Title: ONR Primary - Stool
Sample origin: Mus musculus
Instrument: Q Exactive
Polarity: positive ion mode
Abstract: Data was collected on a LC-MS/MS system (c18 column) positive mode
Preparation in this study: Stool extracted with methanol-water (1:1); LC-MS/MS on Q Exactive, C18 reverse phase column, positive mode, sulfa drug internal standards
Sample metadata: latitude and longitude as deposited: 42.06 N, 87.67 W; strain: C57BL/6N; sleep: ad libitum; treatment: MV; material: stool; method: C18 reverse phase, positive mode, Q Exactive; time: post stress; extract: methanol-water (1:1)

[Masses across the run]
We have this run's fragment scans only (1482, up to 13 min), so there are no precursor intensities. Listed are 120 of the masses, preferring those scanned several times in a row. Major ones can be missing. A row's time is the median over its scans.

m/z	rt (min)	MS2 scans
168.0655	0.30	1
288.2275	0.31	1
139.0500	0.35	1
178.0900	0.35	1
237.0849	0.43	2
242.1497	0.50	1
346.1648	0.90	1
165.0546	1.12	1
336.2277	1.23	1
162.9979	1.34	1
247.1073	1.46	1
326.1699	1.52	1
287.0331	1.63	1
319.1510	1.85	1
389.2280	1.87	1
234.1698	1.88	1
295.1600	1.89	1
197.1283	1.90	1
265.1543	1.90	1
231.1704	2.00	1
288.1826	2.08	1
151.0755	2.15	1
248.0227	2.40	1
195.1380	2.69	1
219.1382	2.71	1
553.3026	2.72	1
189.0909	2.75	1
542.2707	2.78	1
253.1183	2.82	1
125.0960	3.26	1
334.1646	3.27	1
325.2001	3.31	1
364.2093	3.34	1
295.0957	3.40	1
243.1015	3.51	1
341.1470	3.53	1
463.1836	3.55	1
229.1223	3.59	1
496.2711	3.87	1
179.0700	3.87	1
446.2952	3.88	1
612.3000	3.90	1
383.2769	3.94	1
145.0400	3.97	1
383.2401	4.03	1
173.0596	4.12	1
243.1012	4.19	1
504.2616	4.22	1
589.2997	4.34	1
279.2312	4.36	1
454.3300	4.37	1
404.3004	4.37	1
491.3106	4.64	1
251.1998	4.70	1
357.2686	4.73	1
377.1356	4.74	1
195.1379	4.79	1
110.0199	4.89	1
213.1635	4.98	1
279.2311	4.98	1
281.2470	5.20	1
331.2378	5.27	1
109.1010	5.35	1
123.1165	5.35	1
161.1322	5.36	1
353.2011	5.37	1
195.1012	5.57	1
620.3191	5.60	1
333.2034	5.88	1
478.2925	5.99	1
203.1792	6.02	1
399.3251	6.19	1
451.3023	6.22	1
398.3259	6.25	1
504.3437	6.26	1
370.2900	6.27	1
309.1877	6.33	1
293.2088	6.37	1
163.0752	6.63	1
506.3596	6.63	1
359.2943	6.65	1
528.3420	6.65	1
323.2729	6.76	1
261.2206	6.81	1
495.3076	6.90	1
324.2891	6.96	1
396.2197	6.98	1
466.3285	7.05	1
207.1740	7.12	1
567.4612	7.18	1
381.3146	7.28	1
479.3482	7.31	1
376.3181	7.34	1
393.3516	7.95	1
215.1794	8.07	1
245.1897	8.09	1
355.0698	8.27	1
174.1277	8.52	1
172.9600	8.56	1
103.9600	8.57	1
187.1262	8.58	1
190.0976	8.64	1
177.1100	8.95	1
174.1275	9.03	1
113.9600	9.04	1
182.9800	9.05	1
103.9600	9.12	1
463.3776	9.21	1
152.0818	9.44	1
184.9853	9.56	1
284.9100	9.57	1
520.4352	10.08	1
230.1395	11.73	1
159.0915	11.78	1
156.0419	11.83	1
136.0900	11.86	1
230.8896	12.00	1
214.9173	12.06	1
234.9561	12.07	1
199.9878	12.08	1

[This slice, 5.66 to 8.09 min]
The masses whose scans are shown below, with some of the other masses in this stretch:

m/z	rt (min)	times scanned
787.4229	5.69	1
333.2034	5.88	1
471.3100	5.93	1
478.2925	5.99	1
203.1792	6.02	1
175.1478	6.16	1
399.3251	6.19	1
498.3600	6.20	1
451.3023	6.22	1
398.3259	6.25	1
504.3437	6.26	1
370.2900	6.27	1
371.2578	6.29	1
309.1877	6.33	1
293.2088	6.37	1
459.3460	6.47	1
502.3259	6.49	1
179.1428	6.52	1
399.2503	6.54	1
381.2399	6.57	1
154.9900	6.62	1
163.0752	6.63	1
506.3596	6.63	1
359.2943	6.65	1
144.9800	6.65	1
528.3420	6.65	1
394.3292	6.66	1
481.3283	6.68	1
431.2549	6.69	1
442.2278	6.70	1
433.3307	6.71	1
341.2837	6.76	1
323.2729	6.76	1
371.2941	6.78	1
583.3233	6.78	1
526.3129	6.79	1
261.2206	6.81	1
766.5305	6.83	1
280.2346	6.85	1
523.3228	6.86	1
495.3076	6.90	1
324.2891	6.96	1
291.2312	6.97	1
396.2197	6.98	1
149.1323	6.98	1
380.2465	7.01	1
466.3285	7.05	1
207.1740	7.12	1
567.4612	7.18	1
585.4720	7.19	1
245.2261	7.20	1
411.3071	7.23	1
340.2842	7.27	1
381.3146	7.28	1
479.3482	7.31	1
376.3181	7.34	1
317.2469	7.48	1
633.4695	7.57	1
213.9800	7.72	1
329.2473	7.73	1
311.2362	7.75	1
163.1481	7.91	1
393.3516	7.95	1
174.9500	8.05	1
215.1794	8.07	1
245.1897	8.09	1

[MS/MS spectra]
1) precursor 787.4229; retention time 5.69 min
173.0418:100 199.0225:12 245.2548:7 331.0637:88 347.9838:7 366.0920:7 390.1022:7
Likely Momordin Ic, CC1(C)CCC2(C(=O)O)CCC3(C)C(=CCC4C5(C)CCC(OC6OC(C(=O)O)C(O)C(OC7OCC(O)C(O)C7O)C6O)C(C)(C)C5CCC43C)C2C1 or a close isomer (C41H64O13, [M+Na]+). Estimated probability 0.88. Likely class: Prenol lipids.
Peak assignments: 173.0418: C5H10NaO5+; 331.0637: C11H16NaO10+
Chance of each structure for C41H64O13 [M+Na]+: Momordin Ic, CC1(C)CCC2(C(=O)O)CCC3(C)C(=CCC4C5(C)CCC(OC6OC(C(=O)O)C(O)C(OC7OCC(O)C(O)C7O)C6O)C(C)(C)C5CCC43C)C2C1 0.49; Narcissiflorine, CC1(C)CCC2(C(=O)O)CCC3(C)C(=CCC4C5(C)CCC(OC6OC(C(=O)O)C(OC7OC(CO)C(O)C7O)C(O)C6O)C(C)(C)C5CCC43C)C2C1 0.26; none of these 0.25

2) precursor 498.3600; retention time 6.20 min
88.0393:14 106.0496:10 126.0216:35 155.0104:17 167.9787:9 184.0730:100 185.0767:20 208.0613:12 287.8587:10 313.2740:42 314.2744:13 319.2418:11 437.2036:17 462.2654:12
Fragments with one fitting formula: 106.0496 C3H8NO3+, 88.0393 C3H6NO2+.

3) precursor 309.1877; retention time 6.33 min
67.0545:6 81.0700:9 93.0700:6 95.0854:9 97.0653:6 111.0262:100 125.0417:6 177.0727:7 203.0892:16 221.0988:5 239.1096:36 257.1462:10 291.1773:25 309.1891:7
Mass differences fit H2O to 291.1773. Fragments with one fitting formula: 97.0653 C6H9O+, 95.0854 C7H11+, 93.0700 C7H9+, 81.0700 C6H9+, 67.0545 C5H7+. Tentative formulas, best first: C18H29O2S+ 0.38.

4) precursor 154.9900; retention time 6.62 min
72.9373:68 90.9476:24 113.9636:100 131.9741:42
Reads as inorganic or metal-containing ion. Estimated probability 0.80.

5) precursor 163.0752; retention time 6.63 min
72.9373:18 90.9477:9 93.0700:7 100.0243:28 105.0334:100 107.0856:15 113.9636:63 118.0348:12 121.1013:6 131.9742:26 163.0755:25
The ion is C10H11O2+.

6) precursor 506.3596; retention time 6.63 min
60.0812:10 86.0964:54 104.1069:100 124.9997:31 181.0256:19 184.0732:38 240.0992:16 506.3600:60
A weak lead: LPC O-18:2, C26H52NO6P, [M+H]+. Estimated probability 0.50.
Peak assignments: 60.0812: C3H10N+; 86.0964: C5H12N+; 104.1069: C5H14NO+; 124.9997: C2H6O4P+; 181.0256: C5H10O5P+; 184.0732: C5H15NO4P+; 240.0992: C8H19NO5P+; 506.3600: C26H53NO6P+ (precursor)

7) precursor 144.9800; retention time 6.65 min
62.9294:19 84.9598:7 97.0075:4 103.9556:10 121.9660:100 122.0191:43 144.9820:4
Reads as inorganic or metal-containing ion. Estimated probability 0.80.

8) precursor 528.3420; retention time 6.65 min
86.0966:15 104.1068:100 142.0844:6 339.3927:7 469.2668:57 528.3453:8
Elutes with scan 6, and together they fit one molecule, C26H52NO6P, as [M+H]+ there and [M+Na]+ here. Probably LPC O-18:2, C26H52NO6P, as [M+Na]+. Estimated probability 0.83.
Peak assignments: 86.0966: C5H12N+; 104.1068: C5H14NO+; 142.0844: C5H13NNaO2+; 469.2668: C23H43NaO6P+ (C3H9N lost); 528.3453: C26H52NNaO6P+ (precursor)

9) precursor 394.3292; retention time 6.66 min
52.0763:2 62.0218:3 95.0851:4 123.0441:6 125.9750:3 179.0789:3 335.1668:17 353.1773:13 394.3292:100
Tentative composition C24H44NO3+. This scan alone may not settle the call.

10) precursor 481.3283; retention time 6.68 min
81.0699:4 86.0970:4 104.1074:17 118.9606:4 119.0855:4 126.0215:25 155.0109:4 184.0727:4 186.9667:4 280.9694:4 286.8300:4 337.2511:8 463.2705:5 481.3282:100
Fragments with one fitting formula: 119.0855 C9H11+, 104.1074 C5H14NO+, 86.0970 C5H12N+, 81.0699 C6H9+.

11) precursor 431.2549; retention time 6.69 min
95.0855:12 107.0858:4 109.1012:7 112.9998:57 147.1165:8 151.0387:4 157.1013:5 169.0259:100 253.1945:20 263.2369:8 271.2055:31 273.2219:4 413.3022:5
Tentative formulas, best first: C22H40O6P+ 0.61. If right, neutral C22H39O6P, [M+H]+. If C22H40O6P+: assigned product ions: 273.2219 C19H29O+, 271.2055 C19H27O+, 263.2369 C18H31O+, 253.1945 C19H25+, 169.0259 C4H10O5P+, 157.1013 C12H13+, 151.0387 C8H7O3+, 147.1165 C11H15+, 112.9998 CH6O4P+, 109.1012 C8H13+, 107.0858 C8H11+, 95.0855 C7H11+.

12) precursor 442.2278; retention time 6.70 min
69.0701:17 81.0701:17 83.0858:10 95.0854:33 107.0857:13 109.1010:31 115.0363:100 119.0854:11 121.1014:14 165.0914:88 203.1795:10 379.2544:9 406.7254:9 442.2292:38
Tentatively COCC(Cc1ccc(OC)c(OC)c1)C(COC)Cc1ccc(OC)c(OC)c1 or a related isomer (C24H34O6, [M+Na]+). What was isolated is the M+1 isotope of that ion. Estimated probability 0.54.

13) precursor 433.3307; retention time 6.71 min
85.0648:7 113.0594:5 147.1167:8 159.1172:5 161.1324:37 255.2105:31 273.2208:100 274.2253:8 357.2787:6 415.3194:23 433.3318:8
Tentatively Barbourgenin, CC1C2C(CC3C4CCC5CC(O)CCC5(C)C4CCC32C)OC12CCC(CO)CO2 or a related isomer (C27H44O4, [M+H]+). Estimated probability 0.51.
Peak assignments: 85.0648: C5H9O+; 113.0594: C6H9O2+; 147.1167: C11H15+; 159.1172: C12H15+; 161.1324: C12H17+; 255.2105: C19H27+; 273.2208: C19H29O+; 357.2787: C24H37O2+ (C3H8O2 lost); 415.3194: C27H43O3+ (H2O lost); 433.3318: C27H45O4+ (precursor)
Chance of each structure for C27H44O4 [M+H]+: Barbourgenin, CC1C2C(CC3C4CCC5CC(O)CCC5(C)C4CCC32C)OC12CCC(CO)CO2 0.05; CC1C2C(CC3C4CCC5CC(O)CCC5(C)C4CCC32C)OC12CCC(C)(O)CO2 0.05; CC1COC2(OC3CC4C5CCC6CC(O)CCC6(C)C5CCC4(C)C3C2C)C(O)C1 0.04; CC1COC(C2(O)OC3CC4C5CCC6CC(O)CCC6(C)C5CCC4(C)C3C2C)C1 0.03; none of these 0.83

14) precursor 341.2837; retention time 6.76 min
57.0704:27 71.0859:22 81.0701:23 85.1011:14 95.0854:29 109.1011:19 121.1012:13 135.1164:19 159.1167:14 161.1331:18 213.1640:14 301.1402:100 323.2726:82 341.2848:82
The ion is C24H37O+. Estimated probability 1.00. Likely class: Steroids and steroid derivatives.
Peak assignments: 57.0704: C4H9+; 71.0859: C5H11+; 81.0701: C6H9+; 85.1011: C6H13+; 95.0854: C7H11+; 109.1011: C8H13+; 121.1012: C9H13+; 135.1164: C10H15+; 159.1167: C12H15+; 161.1331: C12H17+; 213.1640: C16H21+; 323.2726: C24H35+ (H2O lost); 341.2848: C24H37O+ (precursor)
Chance of each structure: CC(CCC=O)C1CCC2C3CCC4CC(O)CCC4(C)C3=CCC12C as [M+H-H2O]+ 0.04; CC(=O)CCCC1CCC2C3CC=C4CC(O)CCC4(C)C3CCC12C as [M+H-H2O]+ 0.03; Lithocholic acid, CC(CCC(=O)O)C1CCC2C3CCC4CC(O)CCC4(C)C3CCC12C as [M+H-2H2O]+ 0.03; none of these 0.90

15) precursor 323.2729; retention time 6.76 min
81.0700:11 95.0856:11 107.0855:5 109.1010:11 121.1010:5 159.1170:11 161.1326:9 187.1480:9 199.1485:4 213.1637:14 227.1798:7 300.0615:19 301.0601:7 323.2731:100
The ion is C24H35+. Estimated probability 0.94.
Peak assignments: 81.0700: C6H9+; 95.0856: C7H11+; 107.0855: C8H11+; 109.1010: C8H13+; 121.1010: C9H13+; 159.1170: C12H15+; 161.1326: C12H17+; 187.1480: C14H19+; 199.1485: C15H19+; 213.1637: C16H21+; 227.1798: C17H23+ (C7H12 lost); 323.2731: C24H35+ (precursor)

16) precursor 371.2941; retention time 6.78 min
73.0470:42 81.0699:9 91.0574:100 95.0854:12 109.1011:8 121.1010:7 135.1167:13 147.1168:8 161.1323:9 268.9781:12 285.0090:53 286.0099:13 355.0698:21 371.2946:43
The ion is C25H39O2+. Much of the strong signal is not assigned to this ion.

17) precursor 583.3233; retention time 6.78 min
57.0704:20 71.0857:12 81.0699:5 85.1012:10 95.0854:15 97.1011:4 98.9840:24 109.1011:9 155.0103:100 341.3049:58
Probably LPI 18:0, C27H53O12P, as [M+H-H2O]+. Estimated probability 0.82.
Peak assignments: 57.0704: C4H9+; 71.0857: C5H11+; 81.0699: C6H9+; 85.1012: C6H13+; 95.0854: C7H11+; 97.1011: C7H13+; 98.9840: H4O4P+; 109.1011: C8H13+; 155.0103: C3H8O5P+; 341.3049: C21H41O3+

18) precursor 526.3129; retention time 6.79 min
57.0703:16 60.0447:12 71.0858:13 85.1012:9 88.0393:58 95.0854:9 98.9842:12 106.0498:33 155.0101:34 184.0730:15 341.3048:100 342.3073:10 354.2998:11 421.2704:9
A weak lead: LPS 18:0, C24H48NO9P, [M+H]+. Estimated probability 0.92.
Peak assignments: 57.0703: C4H9+; 60.0447: C2H6NO+; 71.0858: C5H11+; 85.1012: C6H13+; 88.0393: C3H6NO2+; 95.0854: C7H11+; 98.9842: H4O4P+; 106.0498: C3H8NO3+; 155.0101: C3H8O5P+; 184.0730: C5H15NO4P+; 341.3048: C21H41O3+; 354.2998: C21H40NO3+; 421.2704: C21H42O6P+

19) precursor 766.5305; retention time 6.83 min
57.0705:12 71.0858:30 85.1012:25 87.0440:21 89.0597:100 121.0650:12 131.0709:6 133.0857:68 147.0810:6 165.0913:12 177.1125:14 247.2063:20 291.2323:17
Tentatively CCCCCCCCCc1ccc(OCCOCCOCCOCCOCCOCCOCCOCCOCCOCCOCCOCCO)cc1 or a related isomer (C39H72O13, [M+NH4]+). Estimated probability 0.53. Likely class: Phenol ethers.
Peak assignments: 57.0705: C4H9+; 71.0858: C5H11+; 85.1012: C6H13+; 87.0440: C4H7O2+; 89.0597: C4H9O2+; 121.0650: C8H9O+; 131.0709: C6H11O3+; 133.0857: C6H13O3+; 147.0810: C10H11O+; 165.0913: C10H13O2+; 177.1125: C8H17O4+; 247.2063: C17H27O+; 291.2323: C19H31O2+
Chance of each structure for C39H72O13 [M+NH4]+: CCCCCCCCCc1ccc(OCCOCCOCCOCCOCCOCCOCCOCCOCCOCCOCCOCCO)cc1 0.34; CCCCCCC(C)(C)c1ccc(OCCOCCOCCOCCOCCOCCOCCOCCOCCOCCOCCOCCO)cc1 0.10; CCC(C)CCC(CC)c1ccc(OCCOCCOCCOCCOCCOCCOCCOCCOCCOCCOCCOCCO)cc1 0.06; CCCCC(CCCC)c1ccc(OCCOCCOCCOCCOCCOCCOCCOCCOCCOCCOCCOCCO)cc1 0.03; none of these 0.47

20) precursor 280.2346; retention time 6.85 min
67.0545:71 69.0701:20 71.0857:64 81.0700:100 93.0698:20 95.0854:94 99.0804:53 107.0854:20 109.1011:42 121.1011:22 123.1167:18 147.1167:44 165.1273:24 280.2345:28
Tentative composition C18H31O2+. What was isolated is the M+1 isotope of that ion. Estimated probability 0.82.

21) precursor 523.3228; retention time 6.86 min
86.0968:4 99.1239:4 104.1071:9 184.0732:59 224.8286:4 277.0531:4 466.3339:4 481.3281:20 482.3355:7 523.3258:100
Fragments with one fitting formula: 104.1071 C5H14NO+, 86.0968 C5H12N+.

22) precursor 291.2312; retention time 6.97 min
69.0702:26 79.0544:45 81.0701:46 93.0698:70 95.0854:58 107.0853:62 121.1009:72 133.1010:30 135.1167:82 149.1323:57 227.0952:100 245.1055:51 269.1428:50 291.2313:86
The ion is C19H31O2+. Estimated probability 1.00. Likely class: Fatty Acyls.
Peak assignments: 69.0702: C5H9+; 79.0544: C6H7+; 81.0701: C6H9+; 93.0698: C7H9+; 95.0854: C7H11+; 107.0853: C8H11+; 121.1009: C9H13+; 133.1010: C10H13+; 135.1167: C10H15+; 149.1323: C11H17+; 291.2313: C19H31O2+ (precursor)

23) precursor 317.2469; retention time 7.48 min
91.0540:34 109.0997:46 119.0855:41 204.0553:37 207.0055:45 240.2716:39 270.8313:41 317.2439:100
Tentative composition C21H33O2+. Another ion of the same compound would help confirm this.

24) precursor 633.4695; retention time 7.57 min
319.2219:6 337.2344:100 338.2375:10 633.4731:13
C36H66NaO7+; most likely C36H66O7 as [M+Na]+. No structure assigned. Estimated probability 0.71.
Peak assignments: 337.2344: C18H34NaO4+; 633.4731: C36H66NaO7+ (precursor)
Chance of each structure for C36H66O7 [M+Na]+: CCCCCC=CCC(O)C(O)CCCCCCCC(=O)OC(CCCCCCCC(=O)O)C(O)CC=CCCCCC (in silico) 0.06; CCCCCC=CCC(O)C(O)CCCCCCCC(=O)OC(CC=CCCCCC)C(O)CCCCCCCC(=O)O (in silico) 0.03; CCCCCCC(O)CC=CCCCCCCC(O)C(=O)OC(CCCCCCC=CCC(O)CCCCCC)C(=O)O (in silico) 0.03; none of these 0.88

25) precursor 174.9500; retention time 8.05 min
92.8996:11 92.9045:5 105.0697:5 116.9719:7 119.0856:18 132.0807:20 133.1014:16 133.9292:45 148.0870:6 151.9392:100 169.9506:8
Reads as inorganic or metal-containing ion. Estimated probability 0.80.

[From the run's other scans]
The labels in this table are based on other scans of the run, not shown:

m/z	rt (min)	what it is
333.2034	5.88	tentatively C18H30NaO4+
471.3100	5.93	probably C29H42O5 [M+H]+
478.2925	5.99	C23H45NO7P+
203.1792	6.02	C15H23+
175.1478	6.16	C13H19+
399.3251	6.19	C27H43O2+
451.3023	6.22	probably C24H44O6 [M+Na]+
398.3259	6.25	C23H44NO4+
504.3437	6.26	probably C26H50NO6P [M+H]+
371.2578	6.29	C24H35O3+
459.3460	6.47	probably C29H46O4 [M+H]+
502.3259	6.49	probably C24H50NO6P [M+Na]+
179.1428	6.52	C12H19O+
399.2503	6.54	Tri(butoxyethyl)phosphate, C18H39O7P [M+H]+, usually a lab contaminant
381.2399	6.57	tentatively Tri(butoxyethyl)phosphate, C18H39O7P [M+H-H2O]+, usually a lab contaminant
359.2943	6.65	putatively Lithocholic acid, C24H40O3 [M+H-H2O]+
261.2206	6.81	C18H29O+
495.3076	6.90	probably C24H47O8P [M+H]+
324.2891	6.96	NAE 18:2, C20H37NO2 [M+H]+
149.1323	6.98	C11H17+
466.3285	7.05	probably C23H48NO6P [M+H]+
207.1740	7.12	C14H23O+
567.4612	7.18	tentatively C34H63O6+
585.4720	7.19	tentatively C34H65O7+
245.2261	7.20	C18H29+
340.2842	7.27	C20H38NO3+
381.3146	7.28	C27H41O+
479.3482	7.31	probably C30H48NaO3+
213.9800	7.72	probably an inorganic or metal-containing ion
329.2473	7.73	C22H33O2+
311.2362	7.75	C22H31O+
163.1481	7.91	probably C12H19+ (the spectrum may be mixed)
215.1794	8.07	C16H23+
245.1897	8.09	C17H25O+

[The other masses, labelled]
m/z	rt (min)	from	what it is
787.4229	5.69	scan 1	likely Momordin Ic or an isomer, C41H64O13 [M+Na]+
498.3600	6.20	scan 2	unassigned
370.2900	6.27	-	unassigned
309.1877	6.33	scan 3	unassigned
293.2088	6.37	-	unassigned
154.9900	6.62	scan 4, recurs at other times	probably an inorganic or metal-containing ion (perhaps background, or a peak's tail)
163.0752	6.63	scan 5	probably C10H11O2+
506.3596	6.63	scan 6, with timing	probably [M+H]+ of the molecule that gives 528.3420 (likely LPC O-18:2)
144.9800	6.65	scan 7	probably an inorganic or metal-containing ion
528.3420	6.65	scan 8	likely LPC O-18:2, C26H52NO6P [M+Na]+
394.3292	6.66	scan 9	tentatively C24H44NO3+
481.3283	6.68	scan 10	unassigned
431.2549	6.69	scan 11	unassigned
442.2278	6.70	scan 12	perhaps an isotope peak of C24H34NaO6+
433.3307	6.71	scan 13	tentatively Barbourgenin or an isomer, C27H44O4 [M+H]+
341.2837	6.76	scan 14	C24H37O+
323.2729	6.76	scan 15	C24H35+
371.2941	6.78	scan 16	probably C25H39O2+ (the spectrum may be mixed)
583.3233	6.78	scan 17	likely LPI 18:0, C27H53O12P [M+H-H2O]+
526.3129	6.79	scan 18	tentatively LPS 18:0, C24H48NO9P [M+H]+
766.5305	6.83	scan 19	tentatively CCCCCCCCCc1ccc(OCCOCCOCCOCCOCCOCCOCCOCCOCCOCCOCCOCCO)cc1 or an isomer, C39H72O13 [M+NH4]+, usually a lab contaminant
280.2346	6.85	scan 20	perhaps an isotope peak of C18H31O2+
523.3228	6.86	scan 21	unassigned
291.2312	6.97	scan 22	C19H31O2+
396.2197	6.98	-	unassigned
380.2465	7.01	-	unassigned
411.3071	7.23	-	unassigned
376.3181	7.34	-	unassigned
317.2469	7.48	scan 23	tentatively C21H33O2+
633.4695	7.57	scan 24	probably C36H66O7 [M+Na]+
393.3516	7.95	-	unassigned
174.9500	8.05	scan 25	probably an inorganic or metal-containing ion

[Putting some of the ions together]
- At 6.65 min, 2 masses probably come from one molecule, likely LPC O-18:2 (C26H52NO6P): 528.3420 [M+Na]+ and 506.3596 [M+H]+.